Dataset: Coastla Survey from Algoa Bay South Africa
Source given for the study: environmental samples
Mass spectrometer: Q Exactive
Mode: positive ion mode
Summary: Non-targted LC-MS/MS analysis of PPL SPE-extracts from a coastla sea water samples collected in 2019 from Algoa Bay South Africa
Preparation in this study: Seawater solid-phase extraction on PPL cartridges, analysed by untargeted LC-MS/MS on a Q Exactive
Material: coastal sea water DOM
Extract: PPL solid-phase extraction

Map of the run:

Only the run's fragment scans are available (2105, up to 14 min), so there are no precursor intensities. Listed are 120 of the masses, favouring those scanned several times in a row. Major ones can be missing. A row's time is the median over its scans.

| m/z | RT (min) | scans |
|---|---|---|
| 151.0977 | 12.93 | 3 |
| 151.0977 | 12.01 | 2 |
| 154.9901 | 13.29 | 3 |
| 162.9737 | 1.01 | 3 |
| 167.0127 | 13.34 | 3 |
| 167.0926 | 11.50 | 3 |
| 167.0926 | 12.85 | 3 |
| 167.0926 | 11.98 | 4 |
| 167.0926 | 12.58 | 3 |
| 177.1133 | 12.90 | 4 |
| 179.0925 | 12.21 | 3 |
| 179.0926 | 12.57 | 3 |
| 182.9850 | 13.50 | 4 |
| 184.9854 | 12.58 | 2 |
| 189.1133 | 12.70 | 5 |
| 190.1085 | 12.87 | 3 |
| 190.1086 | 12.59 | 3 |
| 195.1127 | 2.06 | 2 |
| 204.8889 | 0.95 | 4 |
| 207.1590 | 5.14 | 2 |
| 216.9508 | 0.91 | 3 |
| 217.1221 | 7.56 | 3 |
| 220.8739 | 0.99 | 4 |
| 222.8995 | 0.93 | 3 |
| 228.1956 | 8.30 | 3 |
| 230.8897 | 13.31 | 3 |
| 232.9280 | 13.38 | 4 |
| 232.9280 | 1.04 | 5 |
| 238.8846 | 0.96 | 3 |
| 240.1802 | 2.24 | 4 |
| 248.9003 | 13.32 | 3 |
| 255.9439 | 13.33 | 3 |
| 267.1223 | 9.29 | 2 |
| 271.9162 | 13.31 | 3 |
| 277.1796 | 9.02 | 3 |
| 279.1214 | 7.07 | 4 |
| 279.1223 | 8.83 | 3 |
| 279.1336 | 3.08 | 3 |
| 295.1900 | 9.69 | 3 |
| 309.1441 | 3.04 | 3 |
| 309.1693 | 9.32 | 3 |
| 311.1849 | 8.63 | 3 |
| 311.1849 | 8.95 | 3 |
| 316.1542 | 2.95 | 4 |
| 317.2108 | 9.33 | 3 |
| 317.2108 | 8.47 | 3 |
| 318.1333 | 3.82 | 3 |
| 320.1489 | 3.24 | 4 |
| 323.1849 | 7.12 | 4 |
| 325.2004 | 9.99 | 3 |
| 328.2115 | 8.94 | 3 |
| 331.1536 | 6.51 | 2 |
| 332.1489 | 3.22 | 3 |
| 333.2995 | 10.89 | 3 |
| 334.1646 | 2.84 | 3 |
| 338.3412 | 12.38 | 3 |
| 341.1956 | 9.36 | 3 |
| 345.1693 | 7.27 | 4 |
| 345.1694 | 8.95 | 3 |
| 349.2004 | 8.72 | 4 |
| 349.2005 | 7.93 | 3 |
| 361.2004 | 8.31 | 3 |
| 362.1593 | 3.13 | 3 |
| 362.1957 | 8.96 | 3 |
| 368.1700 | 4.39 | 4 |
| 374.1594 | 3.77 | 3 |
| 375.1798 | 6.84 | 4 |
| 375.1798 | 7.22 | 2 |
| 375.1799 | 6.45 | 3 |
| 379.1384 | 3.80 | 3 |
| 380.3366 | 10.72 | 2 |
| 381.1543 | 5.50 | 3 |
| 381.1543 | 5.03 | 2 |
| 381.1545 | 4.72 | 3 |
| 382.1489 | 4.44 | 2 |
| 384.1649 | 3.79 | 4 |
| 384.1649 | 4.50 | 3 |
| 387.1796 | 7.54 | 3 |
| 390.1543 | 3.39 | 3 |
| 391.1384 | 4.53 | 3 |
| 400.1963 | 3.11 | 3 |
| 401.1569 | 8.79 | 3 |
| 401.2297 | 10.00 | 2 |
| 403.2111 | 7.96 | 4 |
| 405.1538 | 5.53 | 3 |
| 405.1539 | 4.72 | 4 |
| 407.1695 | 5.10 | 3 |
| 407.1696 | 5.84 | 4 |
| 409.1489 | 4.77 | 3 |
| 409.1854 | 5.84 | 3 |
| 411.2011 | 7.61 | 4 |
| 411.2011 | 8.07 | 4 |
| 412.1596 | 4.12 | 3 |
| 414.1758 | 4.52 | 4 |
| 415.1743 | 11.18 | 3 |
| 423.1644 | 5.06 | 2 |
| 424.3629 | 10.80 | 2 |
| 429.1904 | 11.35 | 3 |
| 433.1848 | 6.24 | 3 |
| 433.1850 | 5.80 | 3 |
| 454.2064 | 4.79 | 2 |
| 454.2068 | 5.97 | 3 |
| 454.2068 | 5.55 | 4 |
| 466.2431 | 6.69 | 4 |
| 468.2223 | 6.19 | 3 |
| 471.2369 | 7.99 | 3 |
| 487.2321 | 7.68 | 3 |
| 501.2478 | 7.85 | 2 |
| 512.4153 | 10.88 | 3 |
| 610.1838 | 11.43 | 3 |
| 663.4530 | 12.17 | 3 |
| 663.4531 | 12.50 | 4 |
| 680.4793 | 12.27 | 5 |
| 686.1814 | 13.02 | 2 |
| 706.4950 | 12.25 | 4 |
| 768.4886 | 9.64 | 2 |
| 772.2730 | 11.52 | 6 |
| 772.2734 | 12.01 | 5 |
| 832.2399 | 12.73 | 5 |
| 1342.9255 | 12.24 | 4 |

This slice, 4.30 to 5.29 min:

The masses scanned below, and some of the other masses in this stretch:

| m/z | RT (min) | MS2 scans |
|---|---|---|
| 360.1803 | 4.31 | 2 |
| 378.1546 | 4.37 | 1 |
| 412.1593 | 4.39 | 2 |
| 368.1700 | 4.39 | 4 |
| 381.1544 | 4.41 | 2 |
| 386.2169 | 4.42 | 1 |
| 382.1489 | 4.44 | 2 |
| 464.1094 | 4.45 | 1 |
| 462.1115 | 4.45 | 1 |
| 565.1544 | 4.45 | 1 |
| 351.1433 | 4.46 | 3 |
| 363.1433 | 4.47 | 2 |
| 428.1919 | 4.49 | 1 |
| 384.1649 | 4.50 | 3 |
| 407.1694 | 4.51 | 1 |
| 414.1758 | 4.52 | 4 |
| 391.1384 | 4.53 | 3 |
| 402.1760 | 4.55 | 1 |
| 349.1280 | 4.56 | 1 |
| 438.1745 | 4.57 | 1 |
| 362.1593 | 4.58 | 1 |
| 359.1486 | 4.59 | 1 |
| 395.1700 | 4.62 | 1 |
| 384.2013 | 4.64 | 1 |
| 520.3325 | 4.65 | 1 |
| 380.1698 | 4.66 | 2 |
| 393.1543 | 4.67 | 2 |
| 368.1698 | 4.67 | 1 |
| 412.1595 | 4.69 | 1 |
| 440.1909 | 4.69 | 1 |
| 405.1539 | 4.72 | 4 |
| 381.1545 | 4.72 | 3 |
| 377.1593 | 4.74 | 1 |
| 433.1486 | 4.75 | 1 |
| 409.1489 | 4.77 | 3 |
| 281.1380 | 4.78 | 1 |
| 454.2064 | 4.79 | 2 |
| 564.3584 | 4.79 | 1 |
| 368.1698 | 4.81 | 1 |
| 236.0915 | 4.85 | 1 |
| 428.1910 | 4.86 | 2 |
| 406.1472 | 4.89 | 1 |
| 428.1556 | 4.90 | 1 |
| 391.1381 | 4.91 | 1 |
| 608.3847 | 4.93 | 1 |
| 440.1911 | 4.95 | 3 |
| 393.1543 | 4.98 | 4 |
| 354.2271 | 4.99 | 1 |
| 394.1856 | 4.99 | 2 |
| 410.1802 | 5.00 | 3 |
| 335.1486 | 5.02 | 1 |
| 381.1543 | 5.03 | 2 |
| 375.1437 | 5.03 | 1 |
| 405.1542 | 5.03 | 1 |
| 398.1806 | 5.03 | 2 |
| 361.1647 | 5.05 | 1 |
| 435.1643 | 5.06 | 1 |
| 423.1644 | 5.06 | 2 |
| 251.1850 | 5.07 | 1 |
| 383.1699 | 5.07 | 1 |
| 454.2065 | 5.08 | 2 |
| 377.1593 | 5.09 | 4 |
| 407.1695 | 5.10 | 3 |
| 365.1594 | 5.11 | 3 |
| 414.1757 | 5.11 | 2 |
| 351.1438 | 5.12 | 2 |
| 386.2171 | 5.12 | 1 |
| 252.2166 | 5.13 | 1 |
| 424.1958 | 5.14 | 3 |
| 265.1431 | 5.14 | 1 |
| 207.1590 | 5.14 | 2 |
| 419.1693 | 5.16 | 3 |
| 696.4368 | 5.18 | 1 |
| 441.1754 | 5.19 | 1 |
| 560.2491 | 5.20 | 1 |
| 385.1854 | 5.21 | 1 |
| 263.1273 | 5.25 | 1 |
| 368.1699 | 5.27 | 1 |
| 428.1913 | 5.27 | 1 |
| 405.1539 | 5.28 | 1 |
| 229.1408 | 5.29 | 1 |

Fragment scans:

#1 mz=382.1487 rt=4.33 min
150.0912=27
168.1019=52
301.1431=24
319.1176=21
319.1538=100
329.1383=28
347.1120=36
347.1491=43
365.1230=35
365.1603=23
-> Composition C18H24NO8+; not identified further.
Assigned peaks:
150.0912: C9H12NO+
168.1019: C9H14NO2+
319.1176: C17H19O6+ loss of CH5NO2
347.1120: C18H19O7+ loss of H2O + NH3
365.1230: C18H21O8+ loss of NH3

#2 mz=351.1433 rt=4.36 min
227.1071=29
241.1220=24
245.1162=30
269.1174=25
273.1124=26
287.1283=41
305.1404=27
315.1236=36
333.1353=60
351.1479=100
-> Neutral losses: 2 H2O to 315.1236, CH2O2 + H2O to 287.1283.

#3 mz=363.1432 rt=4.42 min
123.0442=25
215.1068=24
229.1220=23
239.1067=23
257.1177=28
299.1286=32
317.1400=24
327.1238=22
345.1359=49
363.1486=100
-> Neutral losses: 2 H2O to 327.1238, CH2O2 + H2O to 299.1286. By mass alone: 123.0442 C7H7O2+.

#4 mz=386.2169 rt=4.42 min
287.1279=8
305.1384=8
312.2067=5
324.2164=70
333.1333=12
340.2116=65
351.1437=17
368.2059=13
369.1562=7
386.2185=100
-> Best ion formula, uncertain: C19H32NO7+. This spectrum alone may not be enough to confirm it.
Assigned peaks:
287.1279: C17H19O4+
305.1384: C17H21O5+
324.2164: C18H30NO4+ loss of CH2O3
340.2116: C18H30NO5+ loss of CH2O2
386.2185: C19H32NO7+ (precursor)

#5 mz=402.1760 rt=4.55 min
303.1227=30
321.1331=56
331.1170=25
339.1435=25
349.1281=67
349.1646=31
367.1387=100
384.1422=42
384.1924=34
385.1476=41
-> C18H28NO9+; most likely C18H24O9 as [M+NH4]+. No structure assigned.
Assigned peaks:
303.1227: C17H19O5+
321.1331: C17H21O6+
339.1435: C17H23O7+ loss of CH5NO2
349.1281: C18H21O7+ loss of 2 H2O + NH3
367.1387: C18H23O8+ loss of H2O + NH3
384.1422: C18H24O9+•

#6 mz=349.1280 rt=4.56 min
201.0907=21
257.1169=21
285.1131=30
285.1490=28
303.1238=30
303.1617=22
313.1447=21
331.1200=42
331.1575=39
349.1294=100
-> Elutes with scan 5, and the two masses fit one molecule, C18H24O9, as [M+NH4]+ there and [M+H-2H2O]+ here. The ion is then C18H21O7+.
Assigned peaks:
201.0907: C13H13O2+
257.1169: C16H17O3+ loss of C2H4O4
285.1131: C17H17O4+ loss of CH2O2 + H2O
303.1238: C17H19O5+ loss of CH2O2
349.1294: C18H21O7+ (precursor)

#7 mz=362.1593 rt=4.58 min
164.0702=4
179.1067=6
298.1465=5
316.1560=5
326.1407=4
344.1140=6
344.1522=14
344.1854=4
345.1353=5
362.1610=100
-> Composition C19H24NO6+; not identified further.

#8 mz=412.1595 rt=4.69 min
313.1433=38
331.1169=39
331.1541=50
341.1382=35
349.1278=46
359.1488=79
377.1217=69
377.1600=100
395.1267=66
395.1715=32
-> Unassigned.

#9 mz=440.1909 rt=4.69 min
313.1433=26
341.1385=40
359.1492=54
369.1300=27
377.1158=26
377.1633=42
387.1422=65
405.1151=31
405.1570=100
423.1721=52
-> C21H30NO9+; most likely C21H26O9 as [M+NH4]+. No structure assigned.
Assigned peaks:
313.1433: C19H21O4+
341.1385: C20H21O5+
359.1492: C20H23O6+

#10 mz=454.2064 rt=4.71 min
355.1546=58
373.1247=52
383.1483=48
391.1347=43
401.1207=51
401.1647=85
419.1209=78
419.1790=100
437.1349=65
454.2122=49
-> C22H32NO9+; most likely C22H28O9 as [M+NH4]+. No structure assigned.
Assigned peaks:
355.1546: C21H23O5+
383.1483: C22H23O6+
454.2122: C22H32NO9+ (precursor)

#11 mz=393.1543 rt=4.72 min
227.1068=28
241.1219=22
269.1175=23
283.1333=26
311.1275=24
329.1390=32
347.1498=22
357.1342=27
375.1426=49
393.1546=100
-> C20H25O8+; most likely C20H24O8 as [M+H]+. No structure assigned.
Assigned peaks:
227.1068: C15H15O2+
241.1219: C16H17O2+
269.1175: C17H17O3+
283.1333: C18H19O3+
311.1275: C19H19O4+
329.1390: C19H21O5+ loss of CH2O2 + H2O
347.1498: C19H23O6+ loss of CH2O2
357.1342: C20H21O6+ loss of 2 H2O
393.1546: C20H25O8+ (precursor)

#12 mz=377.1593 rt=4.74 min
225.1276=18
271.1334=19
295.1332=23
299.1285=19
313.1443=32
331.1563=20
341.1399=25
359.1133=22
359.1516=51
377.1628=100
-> Neutral losses: 2 H2O to 341.1399, CH2O2 + H2O to 313.1443.

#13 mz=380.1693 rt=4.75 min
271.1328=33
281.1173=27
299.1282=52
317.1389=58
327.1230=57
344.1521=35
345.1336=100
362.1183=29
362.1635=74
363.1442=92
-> Neutral losses: NH3 to 363.1442, H2O + NH3 to 345.1336.

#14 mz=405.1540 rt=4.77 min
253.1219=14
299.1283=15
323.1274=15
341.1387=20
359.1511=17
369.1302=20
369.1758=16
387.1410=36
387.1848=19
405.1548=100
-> Composition C21H25O8+; not identified further.
Assigned peaks:
253.1219: C17H17O2+
299.1283: C18H19O4+
323.1274: C20H19O4+
341.1387: C20H21O5+ loss of CH2O2 + H2O
405.1548: C21H25O8+ (precursor)

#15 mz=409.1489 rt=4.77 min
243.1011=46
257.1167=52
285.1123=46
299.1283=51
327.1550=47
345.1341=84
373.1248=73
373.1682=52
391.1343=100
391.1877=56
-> Composition C20H25O9+; not identified further. Likely class: Prenol lipids.
Assigned peaks:
243.1011: C15H15O3+
257.1167: C16H17O3+
285.1123: C17H17O4+
299.1283: C18H19O4+
345.1341: C19H21O6+ loss of CH2O2 + H2O

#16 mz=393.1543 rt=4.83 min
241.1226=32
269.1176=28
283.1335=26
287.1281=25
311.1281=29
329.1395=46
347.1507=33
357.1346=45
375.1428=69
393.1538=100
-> C20H25O8+; most likely C20H24O8 as [M+H]+. No structure assigned.
Assigned peaks:
241.1226: C16H17O2+
269.1176: C17H17O3+
283.1335: C18H19O3+
287.1281: C17H19O4+
311.1281: C19H19O4+
329.1395: C19H21O5+ loss of CH2O2 + H2O
347.1507: C19H23O6+ loss of CH2O2
357.1346: C20H21O6+ loss of 2 H2O
393.1538: C20H25O8+ (precursor)

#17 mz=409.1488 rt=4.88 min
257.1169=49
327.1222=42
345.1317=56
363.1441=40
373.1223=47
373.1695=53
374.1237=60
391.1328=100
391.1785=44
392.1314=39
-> Composition C20H25O9+; not identified further. Likely class: Prenol lipids.
Assigned peaks:
257.1169: C16H17O3+
327.1222: C19H19O5+
363.1441: C19H23O7+ loss of CH2O2

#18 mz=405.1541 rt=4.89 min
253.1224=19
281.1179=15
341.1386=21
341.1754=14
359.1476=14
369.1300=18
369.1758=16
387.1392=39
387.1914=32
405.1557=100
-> Composition C21H25O8+; not identified further.
Assigned peaks:
253.1224: C17H17O2+
281.1179: C18H17O3+
341.1386: C20H21O5+ loss of CH2O2 + H2O
405.1557: C21H25O8+ (precursor)

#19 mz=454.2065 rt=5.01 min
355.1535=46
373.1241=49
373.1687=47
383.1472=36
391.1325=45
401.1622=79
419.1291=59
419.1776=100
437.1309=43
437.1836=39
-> Composition C22H32NO9+; not identified further.

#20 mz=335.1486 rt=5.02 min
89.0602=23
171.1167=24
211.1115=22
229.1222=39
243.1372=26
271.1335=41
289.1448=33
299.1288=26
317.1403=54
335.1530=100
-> Neutral losses: 2 H2O to 299.1288, CH2O2 to 289.1448, CH2O2 + H2O to 271.1335. By mass alone: 171.1167 C13H15+, 89.0602 C4H9O2+.

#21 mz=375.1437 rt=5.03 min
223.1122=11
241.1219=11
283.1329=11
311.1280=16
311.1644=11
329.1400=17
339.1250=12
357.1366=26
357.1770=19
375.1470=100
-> Neutral losses: CH2O2 to 329.1400, CH2O2 + H2O to 311.1280.

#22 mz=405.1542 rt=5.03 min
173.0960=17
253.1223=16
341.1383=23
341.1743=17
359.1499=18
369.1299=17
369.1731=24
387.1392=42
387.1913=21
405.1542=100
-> Composition C21H25O8+; not identified further. This scan alone may not settle the call.
Assigned peaks:
173.0960: C12H13O+
253.1223: C17H17O2+
341.1383: C20H21O5+ loss of CH2O2 + H2O
359.1499: C20H23O6+ loss of CH2O2
405.1542: C21H25O8+ (precursor)

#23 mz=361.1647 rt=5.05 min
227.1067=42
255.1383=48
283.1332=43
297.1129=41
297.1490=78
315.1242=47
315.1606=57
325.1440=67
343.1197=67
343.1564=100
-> Neutral losses: 2 H2O to 325.1440, CH2O2 to 315.1606, C2H6O to 315.1242, CH2O2 + H2O to 297.1490.

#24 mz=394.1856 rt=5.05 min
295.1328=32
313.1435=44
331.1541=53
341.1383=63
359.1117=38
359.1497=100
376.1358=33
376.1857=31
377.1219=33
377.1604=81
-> Neutral losses: NH3 to 377.1604, H2O + NH3 to 359.1497. Tentative formulas, best first: C20H28NO7+ 0.76. The first would be C20H24O7 as [M+NH4]+. Under C20H28NO7+: fragment formulas: 377.1604 C20H25O7+, 359.1497 C20H23O6+, 341.1383 C20H21O5+, 331.1541 C19H23O5+, 313.1435 C19H21O4+, 295.1328 C19H19O3+.

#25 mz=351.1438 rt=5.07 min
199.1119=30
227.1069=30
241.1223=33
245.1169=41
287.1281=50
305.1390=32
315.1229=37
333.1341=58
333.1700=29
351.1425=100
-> Composition C18H23O7+; not identified further.
Assigned peaks:
199.1119: C14H15O+
227.1069: C15H15O2+
241.1223: C16H17O2+
245.1169: C15H17O3+
287.1281: C17H19O4+ loss of CH2O2 + H2O
305.1390: C17H21O5+ loss of CH2O2
315.1229: C18H19O5+ loss of 2 H2O
333.1341: C18H21O6+ loss of H2O
351.1425: C18H23O7+ (precursor)

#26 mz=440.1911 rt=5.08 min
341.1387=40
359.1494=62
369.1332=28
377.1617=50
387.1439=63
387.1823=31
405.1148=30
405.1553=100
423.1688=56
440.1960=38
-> C21H30NO9+; most likely C21H26O9 as [M+NH4]+. No structure assigned.
Assigned peaks:
341.1387: C20H21O5+
359.1494: C20H23O6+
369.1332: C21H21O6+
387.1439: C21H23O7+ loss of 2 H2O + NH3
405.1553: C21H25O8+ loss of H2O + NH3
440.1960: C21H30NO9+ (precursor)

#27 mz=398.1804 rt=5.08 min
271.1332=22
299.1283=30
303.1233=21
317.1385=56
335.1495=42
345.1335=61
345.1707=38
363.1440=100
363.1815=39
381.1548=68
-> C19H28NO8+; most likely C19H24O8 as [M+NH4]+. No structure assigned.
Assigned peaks:
271.1332: C17H19O3+
299.1283: C18H19O4+
303.1233: C17H19O5+
317.1385: C18H21O5+
335.1495: C18H23O6+ loss of CH5NO2
345.1335: C19H21O6+ loss of 2 H2O + NH3
363.1440: C19H23O7+ loss of H2O + NH3
381.1548: C19H25O8+ loss of NH3

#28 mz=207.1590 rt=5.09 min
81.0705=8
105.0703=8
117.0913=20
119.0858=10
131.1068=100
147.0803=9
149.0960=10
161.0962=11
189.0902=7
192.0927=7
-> C10H23O4+; most likely C10H22O4 as [M+H]+. No structure assigned. Likely class: Organooxygen compounds.
Assigned peaks:
81.0705: C6H9+
105.0703: C8H9+
117.0913: C6H13O2+ loss of C4H10O2
119.0858: C9H11+
131.1068: C7H15O2+ loss of C3H8O2

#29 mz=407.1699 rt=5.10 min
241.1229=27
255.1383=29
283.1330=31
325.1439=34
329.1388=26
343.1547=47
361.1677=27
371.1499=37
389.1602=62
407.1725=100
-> C21H27O8+; most likely C21H26O8 as [M+H]+. No structure assigned. Likely class: Prenol lipids.
Assigned peaks:
241.1229: C16H17O2+
255.1383: C17H19O2+
283.1330: C18H19O3+
325.1439: C20H21O4+
329.1388: C19H21O5+ loss of C2H6O3
343.1547: C20H23O5+ loss of CH2O2 + H2O
371.1499: C21H23O6+ loss of 2 H2O
389.1602: C21H25O7+ loss of H2O
407.1725: C21H27O8+ (precursor)

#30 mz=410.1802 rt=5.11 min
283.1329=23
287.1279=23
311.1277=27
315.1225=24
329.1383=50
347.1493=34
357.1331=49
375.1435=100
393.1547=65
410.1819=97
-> C20H28NO8+; most likely C20H24O8 as [M+NH4]+. No structure assigned.
Assigned peaks:
283.1329: C18H19O3+
287.1279: C17H19O4+
311.1277: C19H19O4+
315.1225: C18H19O5+
329.1383: C19H21O5+
347.1493: C19H23O6+ loss of CH5NO2
357.1331: C20H21O6+ loss of 2 H2O + NH3
375.1435: C20H23O7+ loss of H2O + NH3
393.1547: C20H25O8+ loss of NH3
410.1819: C20H28NO8+ (precursor)

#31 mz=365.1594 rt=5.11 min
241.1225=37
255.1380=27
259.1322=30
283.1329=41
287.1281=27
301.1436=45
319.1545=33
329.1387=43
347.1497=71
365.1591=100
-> Composition C19H25O7+; not identified further.
Assigned peaks:
241.1225: C16H17O2+
255.1380: C17H19O2+
283.1329: C18H19O3+
287.1281: C17H19O4+ loss of C2H6O3
301.1436: C18H21O4+ loss of CH2O2 + H2O
319.1545: C18H23O5+ loss of CH2O2
329.1387: C19H21O5+ loss of 2 H2O
347.1497: C19H23O6+ loss of H2O
365.1591: C19H25O7+ (precursor)

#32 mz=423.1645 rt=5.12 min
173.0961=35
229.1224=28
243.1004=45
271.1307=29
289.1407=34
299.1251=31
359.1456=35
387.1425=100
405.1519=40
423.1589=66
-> Unassigned.

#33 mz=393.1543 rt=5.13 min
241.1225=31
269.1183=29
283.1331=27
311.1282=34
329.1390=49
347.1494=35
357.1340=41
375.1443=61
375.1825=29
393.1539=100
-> Composition C20H25O8+; not identified further.
Assigned peaks:
241.1225: C16H17O2+
269.1183: C17H17O3+
283.1331: C18H19O3+
311.1282: C19H19O4+
329.1390: C19H21O5+ loss of CH2O2 + H2O
347.1494: C19H23O6+ loss of CH2O2
357.1340: C20H21O6+ loss of 2 H2O
375.1443: C20H23O7+ loss of H2O
393.1539: C20H25O8+ (precursor)

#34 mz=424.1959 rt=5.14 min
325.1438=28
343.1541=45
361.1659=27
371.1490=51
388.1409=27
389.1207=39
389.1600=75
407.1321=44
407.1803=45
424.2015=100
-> Neutral losses: H2O + NH3 to 389.1600. Tentative formulas, best first: C21H30NO8+ 0.22.

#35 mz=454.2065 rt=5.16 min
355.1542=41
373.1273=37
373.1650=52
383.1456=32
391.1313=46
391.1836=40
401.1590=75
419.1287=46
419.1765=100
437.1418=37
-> Composition C22H32NO9+; not identified further. Likely class: Prenol lipids.
Assigned peaks:
355.1542: C21H23O5+
373.1650: C21H25O6+
391.1836: C17H29NO9+•
401.1590: C22H25O7+ loss of 2 H2O + NH3

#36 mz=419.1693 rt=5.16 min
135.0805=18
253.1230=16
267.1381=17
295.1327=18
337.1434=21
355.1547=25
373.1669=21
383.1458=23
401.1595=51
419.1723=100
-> Composition C22H27O8+; not identified further.
Assigned peaks:
253.1230: C17H17O2+
267.1381: C18H19O2+
295.1327: C19H19O3+
337.1434: C21H21O4+
355.1547: C21H23O5+ loss of CH2O2 + H2O
401.1595: C22H25O7+ loss of H2O
419.1723: C22H27O8+ (precursor)

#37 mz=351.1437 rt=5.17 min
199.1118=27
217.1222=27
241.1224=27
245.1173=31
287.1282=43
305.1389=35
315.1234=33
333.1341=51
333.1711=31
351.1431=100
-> Composition C18H23O7+; not identified further.
Assigned peaks:
199.1118: C14H15O+
217.1222: C14H17O2+
241.1224: C16H17O2+
245.1173: C15H17O3+
287.1282: C17H19O4+ loss of CH2O2 + H2O
305.1389: C17H21O5+ loss of CH2O2
315.1234: C18H19O5+ loss of 2 H2O
333.1341: C18H21O6+ loss of H2O
351.1431: C18H23O7+ (precursor)

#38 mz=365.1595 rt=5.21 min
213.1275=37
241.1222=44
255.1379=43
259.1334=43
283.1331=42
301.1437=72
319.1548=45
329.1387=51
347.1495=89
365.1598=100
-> Composition C19H25O7+; not identified further.
Assigned peaks:
213.1275: C15H17O+
241.1222: C16H17O2+
255.1379: C17H19O2+
259.1334: C16H19O3+
283.1331: C18H19O3+
301.1437: C18H21O4+ loss of CH2O2 + H2O
319.1548: C18H23O5+ loss of CH2O2
329.1387: C19H21O5+ loss of 2 H2O
347.1495: C19H23O6+ loss of H2O
365.1598: C19H25O7+ (precursor)

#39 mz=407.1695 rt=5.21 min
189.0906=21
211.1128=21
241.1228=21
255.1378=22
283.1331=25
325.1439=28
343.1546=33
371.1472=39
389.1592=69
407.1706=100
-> C21H27O8+; most likely C21H26O8 as [M+H]+. No structure assigned.
Assigned peaks:
189.0906: C12H13O2+
211.1128: C15H15O+
241.1228: C16H17O2+
255.1378: C17H19O2+
283.1331: C18H19O3+
325.1439: C20H21O4+
343.1546: C20H23O5+ loss of CH2O2 + H2O
389.1592: C21H25O7+ loss of H2O
407.1706: C21H27O8+ (precursor)

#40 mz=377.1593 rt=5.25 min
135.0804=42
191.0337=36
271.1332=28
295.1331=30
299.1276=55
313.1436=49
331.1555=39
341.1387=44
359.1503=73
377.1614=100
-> Composition C20H25O7+; not identified further.
Assigned peaks:
191.0337: C10H7O4+
271.1332: C17H19O3+
295.1331: C19H19O3+
299.1276: C18H19O4+ loss of C2H6O3
313.1436: C19H21O4+ loss of CH2O2 + H2O
331.1555: C19H23O5+ loss of CH2O2
341.1387: C20H21O5+ loss of 2 H2O
359.1503: C20H23O6+ loss of H2O
377.1614: C20H25O7+ (precursor)

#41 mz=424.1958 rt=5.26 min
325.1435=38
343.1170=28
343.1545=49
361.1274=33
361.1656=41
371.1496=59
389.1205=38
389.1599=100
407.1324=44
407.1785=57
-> C21H30NO8+; most likely C21H26O8 as [M+NH4]+. No structure assigned.
Assigned peaks:
325.1435: C20H21O4+
343.1170: C19H19O6+
343.1545: C20H23O5+
361.1656: C20H25O6+ loss of CH5NO2
371.1496: C21H23O6+ loss of 2 H2O + NH3
389.1599: C21H25O7+ loss of H2O + NH3

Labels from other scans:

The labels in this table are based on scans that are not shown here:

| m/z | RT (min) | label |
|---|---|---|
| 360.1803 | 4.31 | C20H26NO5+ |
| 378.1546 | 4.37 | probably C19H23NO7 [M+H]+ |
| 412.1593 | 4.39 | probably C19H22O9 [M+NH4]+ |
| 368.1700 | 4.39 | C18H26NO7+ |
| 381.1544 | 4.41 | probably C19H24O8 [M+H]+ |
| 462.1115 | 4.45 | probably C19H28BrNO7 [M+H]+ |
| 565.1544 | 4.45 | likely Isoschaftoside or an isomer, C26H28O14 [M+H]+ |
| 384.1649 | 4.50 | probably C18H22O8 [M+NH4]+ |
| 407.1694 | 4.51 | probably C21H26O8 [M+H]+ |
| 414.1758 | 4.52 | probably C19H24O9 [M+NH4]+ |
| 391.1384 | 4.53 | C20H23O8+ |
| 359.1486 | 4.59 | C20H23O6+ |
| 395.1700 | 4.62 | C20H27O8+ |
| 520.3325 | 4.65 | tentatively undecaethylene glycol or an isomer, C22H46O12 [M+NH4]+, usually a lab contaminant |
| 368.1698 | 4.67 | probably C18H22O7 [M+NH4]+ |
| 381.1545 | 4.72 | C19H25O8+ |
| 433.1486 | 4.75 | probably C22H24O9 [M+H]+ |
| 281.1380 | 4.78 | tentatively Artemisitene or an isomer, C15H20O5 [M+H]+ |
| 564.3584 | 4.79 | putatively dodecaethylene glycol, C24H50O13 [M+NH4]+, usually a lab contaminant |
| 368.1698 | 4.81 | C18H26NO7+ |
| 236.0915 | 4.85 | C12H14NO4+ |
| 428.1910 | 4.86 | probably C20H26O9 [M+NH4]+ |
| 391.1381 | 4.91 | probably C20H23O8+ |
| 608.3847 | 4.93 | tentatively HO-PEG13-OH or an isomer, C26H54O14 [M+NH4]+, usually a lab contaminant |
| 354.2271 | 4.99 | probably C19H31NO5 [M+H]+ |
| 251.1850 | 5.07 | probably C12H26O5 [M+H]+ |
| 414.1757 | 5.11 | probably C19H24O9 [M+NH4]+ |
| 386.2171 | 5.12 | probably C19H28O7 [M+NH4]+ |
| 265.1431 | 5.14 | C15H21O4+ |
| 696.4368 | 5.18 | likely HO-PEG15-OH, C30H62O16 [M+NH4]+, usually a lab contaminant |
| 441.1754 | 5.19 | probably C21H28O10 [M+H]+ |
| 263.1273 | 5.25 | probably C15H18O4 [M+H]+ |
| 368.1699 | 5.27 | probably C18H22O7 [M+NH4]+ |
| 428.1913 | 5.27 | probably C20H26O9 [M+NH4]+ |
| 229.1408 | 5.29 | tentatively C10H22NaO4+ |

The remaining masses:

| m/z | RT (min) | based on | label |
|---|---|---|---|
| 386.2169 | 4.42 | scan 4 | tentatively C19H32NO7+ |
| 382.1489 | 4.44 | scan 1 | C18H24NO8+ |
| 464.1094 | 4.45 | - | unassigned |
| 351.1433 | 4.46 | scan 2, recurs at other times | unassigned (perhaps background, or a peak's tail) |
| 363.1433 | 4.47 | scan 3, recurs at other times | unassigned (perhaps background, or a peak's tail) |
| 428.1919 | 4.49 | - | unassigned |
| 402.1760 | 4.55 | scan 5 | probably C18H24O9 [M+NH4]+ |
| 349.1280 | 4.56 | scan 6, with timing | probably [M+H-2H2O]+ of the molecule that gives 402.1760 (C18H24O9) |
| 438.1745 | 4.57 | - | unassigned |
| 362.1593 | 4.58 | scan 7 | probably C19H24NO6+ |
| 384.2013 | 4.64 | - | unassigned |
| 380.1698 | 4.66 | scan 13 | unassigned |
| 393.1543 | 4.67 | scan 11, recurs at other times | probably C20H24O8 [M+H]+ (perhaps background, or a peak's tail) |
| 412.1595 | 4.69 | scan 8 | unassigned |
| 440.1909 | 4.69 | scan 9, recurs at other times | probably C21H26O9 [M+NH4]+ (perhaps background, or a peak's tail) |
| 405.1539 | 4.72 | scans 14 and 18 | C21H25O8+ |
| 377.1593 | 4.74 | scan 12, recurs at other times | unassigned (perhaps background, or a peak's tail) |
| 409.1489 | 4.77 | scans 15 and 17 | C20H25O9+ |
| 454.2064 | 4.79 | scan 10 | probably C22H28O9 [M+NH4]+ |
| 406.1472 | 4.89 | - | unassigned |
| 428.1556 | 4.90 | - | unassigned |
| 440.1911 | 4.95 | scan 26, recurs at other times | probably C21H26O9 [M+NH4]+ (perhaps background, or a peak's tail) |
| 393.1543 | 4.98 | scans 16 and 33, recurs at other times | probably C20H24O8 [M+H]+ (perhaps background, or a peak's tail) |
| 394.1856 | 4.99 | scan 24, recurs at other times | unassigned (perhaps background, or a peak's tail) |
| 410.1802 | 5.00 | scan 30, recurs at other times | probably C20H24O8 [M+NH4]+ (perhaps background, or a peak's tail) |
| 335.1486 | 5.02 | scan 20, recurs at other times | unassigned (perhaps background, or a peak's tail) |
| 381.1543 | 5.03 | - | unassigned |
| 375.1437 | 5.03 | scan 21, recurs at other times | unassigned (perhaps background, or a peak's tail) |
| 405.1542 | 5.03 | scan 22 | probably C21H25O8+ |
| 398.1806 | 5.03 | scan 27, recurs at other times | probably C19H24O8 [M+NH4]+ (perhaps background, or a peak's tail) |
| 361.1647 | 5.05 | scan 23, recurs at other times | unassigned (perhaps background, or a peak's tail) |
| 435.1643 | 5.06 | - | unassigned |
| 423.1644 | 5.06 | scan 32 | unassigned |
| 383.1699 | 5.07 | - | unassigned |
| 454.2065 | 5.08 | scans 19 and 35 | probably C22H32NO9+ |
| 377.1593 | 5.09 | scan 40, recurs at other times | C20H25O7+ (perhaps background, or a peak's tail) |
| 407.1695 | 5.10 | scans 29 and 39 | probably C21H26O8 [M+H]+ |
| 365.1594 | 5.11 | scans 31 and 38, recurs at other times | C19H25O7+ (perhaps background, or a peak's tail) |
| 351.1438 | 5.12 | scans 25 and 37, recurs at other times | C18H23O7+ (perhaps background, or a peak's tail) |
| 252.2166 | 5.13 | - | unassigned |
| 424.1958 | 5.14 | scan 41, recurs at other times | probably C21H26O8 [M+NH4]+ (perhaps background, or a peak's tail) |
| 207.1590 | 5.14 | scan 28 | probably C10H22O4 [M+H]+ |
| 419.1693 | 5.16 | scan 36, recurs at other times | C22H27O8+ (perhaps background, or a peak's tail) |
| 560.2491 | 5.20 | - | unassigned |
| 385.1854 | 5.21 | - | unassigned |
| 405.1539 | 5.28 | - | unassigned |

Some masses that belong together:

- At 4.55 min, 2 masses probably come from one molecule, C18H24O9: 402.1760 [M+NH4]+ and 349.1280 [M+H-2H2O]+.